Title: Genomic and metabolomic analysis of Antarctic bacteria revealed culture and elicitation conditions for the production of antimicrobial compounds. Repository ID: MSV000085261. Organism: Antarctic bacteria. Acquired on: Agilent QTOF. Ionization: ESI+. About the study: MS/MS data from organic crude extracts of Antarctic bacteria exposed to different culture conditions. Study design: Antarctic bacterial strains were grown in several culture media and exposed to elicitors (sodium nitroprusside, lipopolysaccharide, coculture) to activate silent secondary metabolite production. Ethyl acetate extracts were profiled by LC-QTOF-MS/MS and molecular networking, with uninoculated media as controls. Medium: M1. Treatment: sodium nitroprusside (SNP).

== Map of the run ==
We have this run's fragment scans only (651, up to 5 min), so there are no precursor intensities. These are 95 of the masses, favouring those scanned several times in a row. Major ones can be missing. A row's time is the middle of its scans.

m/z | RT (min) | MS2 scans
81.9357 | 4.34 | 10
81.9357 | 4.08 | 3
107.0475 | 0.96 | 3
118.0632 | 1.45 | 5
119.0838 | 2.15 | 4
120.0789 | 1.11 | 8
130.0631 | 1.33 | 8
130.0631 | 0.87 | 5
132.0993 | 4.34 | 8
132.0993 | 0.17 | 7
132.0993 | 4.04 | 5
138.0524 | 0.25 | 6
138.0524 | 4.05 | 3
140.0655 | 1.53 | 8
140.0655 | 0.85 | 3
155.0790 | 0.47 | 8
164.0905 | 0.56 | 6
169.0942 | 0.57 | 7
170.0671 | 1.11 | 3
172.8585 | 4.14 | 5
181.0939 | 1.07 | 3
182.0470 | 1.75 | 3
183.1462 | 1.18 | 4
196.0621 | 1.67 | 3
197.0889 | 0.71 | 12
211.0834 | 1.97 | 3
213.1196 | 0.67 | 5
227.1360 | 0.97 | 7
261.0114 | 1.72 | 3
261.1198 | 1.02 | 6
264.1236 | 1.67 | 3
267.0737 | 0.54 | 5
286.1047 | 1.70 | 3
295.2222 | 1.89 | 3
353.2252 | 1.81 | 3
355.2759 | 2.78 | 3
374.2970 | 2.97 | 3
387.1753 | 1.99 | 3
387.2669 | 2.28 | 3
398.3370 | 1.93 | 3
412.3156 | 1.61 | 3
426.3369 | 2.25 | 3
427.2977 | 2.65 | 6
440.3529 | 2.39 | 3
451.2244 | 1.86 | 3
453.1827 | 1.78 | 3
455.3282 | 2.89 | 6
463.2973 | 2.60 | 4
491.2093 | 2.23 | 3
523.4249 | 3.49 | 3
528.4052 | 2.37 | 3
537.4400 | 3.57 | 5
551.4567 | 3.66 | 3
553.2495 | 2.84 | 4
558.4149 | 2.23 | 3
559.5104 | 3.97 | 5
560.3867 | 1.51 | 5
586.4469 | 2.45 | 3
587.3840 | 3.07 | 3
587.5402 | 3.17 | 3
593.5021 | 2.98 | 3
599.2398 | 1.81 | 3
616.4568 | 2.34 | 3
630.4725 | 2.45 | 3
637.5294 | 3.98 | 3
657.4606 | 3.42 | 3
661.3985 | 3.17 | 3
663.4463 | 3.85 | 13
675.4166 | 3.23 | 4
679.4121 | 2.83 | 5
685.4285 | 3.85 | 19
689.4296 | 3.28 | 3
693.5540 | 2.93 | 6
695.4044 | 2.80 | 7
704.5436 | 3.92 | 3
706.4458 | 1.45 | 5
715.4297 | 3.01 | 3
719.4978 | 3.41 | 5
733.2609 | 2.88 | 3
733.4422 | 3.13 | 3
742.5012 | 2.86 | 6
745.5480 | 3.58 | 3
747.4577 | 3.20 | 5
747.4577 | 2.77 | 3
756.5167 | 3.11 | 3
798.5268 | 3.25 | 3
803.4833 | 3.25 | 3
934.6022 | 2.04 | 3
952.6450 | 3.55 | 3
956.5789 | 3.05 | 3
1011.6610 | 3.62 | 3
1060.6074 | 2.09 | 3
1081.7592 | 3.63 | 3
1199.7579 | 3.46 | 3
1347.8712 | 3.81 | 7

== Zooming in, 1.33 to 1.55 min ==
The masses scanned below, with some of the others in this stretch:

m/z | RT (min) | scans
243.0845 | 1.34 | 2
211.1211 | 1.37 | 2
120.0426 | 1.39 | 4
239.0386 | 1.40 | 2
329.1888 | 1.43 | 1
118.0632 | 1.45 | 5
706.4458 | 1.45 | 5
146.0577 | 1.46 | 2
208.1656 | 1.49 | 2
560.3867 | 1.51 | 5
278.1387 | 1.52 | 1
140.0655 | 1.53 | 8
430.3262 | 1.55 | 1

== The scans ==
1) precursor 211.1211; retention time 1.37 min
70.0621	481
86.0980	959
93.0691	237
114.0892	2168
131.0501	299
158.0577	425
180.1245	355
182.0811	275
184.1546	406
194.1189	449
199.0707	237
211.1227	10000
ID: Tentative composition C14H15N2+. A better scan would help confirm this.

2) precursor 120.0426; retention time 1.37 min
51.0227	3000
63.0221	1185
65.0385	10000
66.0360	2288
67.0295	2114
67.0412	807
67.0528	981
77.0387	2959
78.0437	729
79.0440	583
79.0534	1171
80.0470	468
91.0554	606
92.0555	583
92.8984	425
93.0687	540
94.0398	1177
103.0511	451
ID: Ion formula C7H6NO+; adduct and structure open. A better scan would help confirm this.
Fragment ions:
- 77.0387 C6H5+ loss of HNCO
- 65.0385 C5H5+ loss of C2HNO
- 63.0221 C5H3+ loss of C2H3NO
- 51.0227 C4H3+ loss of C3H3NO

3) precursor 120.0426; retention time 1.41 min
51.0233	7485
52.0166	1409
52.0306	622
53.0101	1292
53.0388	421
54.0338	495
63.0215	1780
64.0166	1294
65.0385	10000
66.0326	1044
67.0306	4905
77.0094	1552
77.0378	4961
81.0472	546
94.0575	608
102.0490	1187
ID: Ion C7H6NO+, likely [M+H]+ of C7H5NO; structure open. A better scan would help confirm this.
Candidates, with the chance of each:
- Phenyl isocyanate, O=C=Nc1ccccc1 as [M+H]+: 0.27
- benzylidene(oxo)azanium, O=[N+]=Cc1ccccc1 as [M]+: 0.04
- Benzoxazole, c1ccc2ocnc2c1 as [M+H]+: 0.04
- none of these: 0.65
Fragment ions:
- 77.0378 C6H5+ loss of HNCO
- 66.0326 C4H4N+ loss of C3H2O
- 65.0385 C5H5+ loss of C2HNO
- 64.0166 C4H2N+ loss of C3H4O
- 63.0215 C5H3+ loss of C2H3NO
- 54.0338 C3H4N+ loss of C4H2O
- 53.0388 C4H5+ loss of C3HNO
- 52.0166 C3H2N+ loss of C4H4O
- 51.0233 C4H3+ loss of C3H3NO

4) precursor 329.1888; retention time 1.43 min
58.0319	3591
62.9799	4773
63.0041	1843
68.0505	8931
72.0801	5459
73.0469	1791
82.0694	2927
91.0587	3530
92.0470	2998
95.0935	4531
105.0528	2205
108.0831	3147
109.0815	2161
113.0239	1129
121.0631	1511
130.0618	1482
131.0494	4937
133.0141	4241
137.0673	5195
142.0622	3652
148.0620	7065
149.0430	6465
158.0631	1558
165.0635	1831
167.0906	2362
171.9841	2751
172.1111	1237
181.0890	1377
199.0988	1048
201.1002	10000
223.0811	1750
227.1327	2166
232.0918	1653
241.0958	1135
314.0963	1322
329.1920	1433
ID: Fragments with one fitting formula: 113.0239 C5H5O3+, 105.0528 C4H9O3+, 72.0801 C4H10N+, 68.0505 C4H6N+.

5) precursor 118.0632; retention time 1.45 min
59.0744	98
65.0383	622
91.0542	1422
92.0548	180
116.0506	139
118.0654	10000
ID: Ion formula C8H8N+; adduct and structure open.
Fragment ions:
- 118.0654 C8H8N+ precursor
- 91.0542 C7H7+ loss of HCN
- 65.0383 C5H5+ loss of C3H3N

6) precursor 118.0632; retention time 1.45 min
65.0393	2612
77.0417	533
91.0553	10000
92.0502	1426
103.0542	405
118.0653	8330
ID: Ion formula C8H8N+; adduct and structure open.
Fragment ions:
- 118.0653 C8H8N+ precursor
- 92.0502 C6H6N+ loss of C2H2
- 91.0553 C7H7+ loss of HCN
- 65.0393 C5H5+ loss of C3H3N

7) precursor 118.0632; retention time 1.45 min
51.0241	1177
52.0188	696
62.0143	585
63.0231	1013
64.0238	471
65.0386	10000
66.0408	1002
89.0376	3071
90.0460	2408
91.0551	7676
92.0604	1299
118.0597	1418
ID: Ion formula C8H8N+; adduct and structure open. Class: Indoles and derivatives.
Fragment ions:
- 91.0551 C7H7+ loss of HCN
- 89.0376 C7H5+ loss of CH3N
- 65.0386 C5H5+ loss of C3H3N
- 63.0231 C5H3+ loss of C3H5N
- 52.0188 C3H2N+ loss of C5H6
- 51.0241 C4H3+ loss of C4H5N

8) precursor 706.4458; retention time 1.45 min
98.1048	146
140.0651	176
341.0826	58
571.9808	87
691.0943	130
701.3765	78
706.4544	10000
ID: Ion formula C39H64NO10+; adduct and structure open. A better scan would help confirm this.

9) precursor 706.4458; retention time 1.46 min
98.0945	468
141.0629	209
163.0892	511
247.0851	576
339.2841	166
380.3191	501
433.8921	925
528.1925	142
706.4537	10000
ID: Tentative composition C39H64NO10+. A better scan would help confirm this.

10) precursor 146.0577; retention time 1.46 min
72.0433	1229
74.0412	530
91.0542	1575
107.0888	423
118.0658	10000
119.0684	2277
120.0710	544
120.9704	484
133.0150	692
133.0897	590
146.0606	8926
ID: Fragments with one fitting formula: 91.0542 C7H7+, 72.0433 C3H6NO+. Often a marker: 91.0542 (benzyl or tropylium); isomers are possible.

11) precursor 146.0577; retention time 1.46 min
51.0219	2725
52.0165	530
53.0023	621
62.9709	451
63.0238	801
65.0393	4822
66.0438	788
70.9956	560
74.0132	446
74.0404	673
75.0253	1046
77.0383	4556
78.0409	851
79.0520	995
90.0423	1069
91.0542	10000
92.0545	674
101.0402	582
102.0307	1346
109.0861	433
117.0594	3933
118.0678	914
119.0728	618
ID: Tentative composition C7H9NNaO+. A better scan would help confirm this.
Fragment ions:
- 102.0307 C5H5NNa+ loss of C2H4O
- 91.0542 C7H7+ loss of H2NNaO
- 77.0383 C6H5+ loss of CH4NNaO
- 65.0393 C5H5+ loss of C2H4NNaO
- 63.0238 C5H3+ loss of C2H6NNaO
- 53.0023 C3HO+ loss of C4H8NNa

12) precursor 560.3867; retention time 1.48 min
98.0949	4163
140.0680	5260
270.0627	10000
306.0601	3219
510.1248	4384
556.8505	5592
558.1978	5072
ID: Tentative composition C33H54NO6+. A better scan would help confirm this.

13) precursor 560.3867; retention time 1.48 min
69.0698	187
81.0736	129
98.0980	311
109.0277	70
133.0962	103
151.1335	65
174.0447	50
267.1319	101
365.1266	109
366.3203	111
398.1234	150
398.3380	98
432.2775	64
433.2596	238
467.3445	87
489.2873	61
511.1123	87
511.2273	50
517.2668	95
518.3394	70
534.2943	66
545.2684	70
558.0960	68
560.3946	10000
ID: Tentative composition C33H54NO6+. A better scan would help confirm this.

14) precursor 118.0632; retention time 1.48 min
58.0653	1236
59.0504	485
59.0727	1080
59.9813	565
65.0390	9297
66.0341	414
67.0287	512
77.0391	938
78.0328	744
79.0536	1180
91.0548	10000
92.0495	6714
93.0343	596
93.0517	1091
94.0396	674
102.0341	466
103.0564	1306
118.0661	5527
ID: Fragments with one fitting formula: 92.0495 C6H6N+, 65.0390 C5H5+.

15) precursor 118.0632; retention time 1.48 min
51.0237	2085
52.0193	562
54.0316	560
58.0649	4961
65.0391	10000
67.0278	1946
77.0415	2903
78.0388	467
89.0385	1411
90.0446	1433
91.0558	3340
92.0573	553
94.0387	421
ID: Fragments with one fitting formula: 89.0385 C7H5+, 65.0391 C5H5+, 52.0193 C3H2N+, 51.0237 C4H3+.

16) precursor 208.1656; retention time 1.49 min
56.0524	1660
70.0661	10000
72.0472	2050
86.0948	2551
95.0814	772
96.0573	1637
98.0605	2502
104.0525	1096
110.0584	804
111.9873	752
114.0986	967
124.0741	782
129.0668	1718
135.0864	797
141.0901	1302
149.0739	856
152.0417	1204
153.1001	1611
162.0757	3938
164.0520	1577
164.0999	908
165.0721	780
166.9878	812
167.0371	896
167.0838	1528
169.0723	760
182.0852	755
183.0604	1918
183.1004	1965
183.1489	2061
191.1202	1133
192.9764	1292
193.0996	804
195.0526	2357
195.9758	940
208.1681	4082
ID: Fragments with one fitting formula: 86.0948 C5H12N+. Often a marker: 86.0948 (leucine or isoleucine immonium); isomers are possible.

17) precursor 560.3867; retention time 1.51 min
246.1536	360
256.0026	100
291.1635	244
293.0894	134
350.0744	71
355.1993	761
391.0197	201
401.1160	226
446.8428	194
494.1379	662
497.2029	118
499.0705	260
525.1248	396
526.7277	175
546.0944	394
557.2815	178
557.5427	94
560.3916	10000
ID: Tentative composition C33H54NO6+. A better scan would help confirm this.

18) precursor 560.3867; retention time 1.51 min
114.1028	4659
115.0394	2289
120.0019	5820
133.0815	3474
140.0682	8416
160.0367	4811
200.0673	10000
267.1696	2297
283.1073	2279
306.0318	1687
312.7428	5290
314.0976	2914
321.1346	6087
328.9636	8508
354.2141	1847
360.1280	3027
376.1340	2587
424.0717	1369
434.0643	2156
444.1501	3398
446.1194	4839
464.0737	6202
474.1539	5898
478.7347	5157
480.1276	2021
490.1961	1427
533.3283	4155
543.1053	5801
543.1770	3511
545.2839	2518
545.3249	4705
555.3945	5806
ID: Tentative composition C33H54NO6+. A better scan would help confirm this.

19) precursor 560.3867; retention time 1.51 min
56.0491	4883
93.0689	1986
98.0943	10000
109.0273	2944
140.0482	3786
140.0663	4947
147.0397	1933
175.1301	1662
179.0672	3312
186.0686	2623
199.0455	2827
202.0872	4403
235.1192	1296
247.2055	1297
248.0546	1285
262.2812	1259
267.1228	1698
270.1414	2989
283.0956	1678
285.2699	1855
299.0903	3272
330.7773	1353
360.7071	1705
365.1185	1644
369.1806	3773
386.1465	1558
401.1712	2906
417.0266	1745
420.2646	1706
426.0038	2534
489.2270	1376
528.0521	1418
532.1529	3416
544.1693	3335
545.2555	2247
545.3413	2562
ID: Ion formula C33H54NO6+; adduct and structure open. A better scan would help confirm this.

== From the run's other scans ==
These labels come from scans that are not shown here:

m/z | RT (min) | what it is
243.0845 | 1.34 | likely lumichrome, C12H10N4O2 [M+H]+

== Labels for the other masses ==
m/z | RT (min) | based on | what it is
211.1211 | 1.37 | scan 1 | tentatively C14H15N2+
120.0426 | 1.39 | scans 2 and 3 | probably C7H5NO [M+H]+
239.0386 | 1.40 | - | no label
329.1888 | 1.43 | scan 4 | no label
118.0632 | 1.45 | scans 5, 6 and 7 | C8H8N+
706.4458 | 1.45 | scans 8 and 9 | probably C39H64NO10+
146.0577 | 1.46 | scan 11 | tentatively C7H9NNaO+
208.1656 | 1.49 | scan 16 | no label
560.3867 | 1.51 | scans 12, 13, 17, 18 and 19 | tentatively C33H54NO6+
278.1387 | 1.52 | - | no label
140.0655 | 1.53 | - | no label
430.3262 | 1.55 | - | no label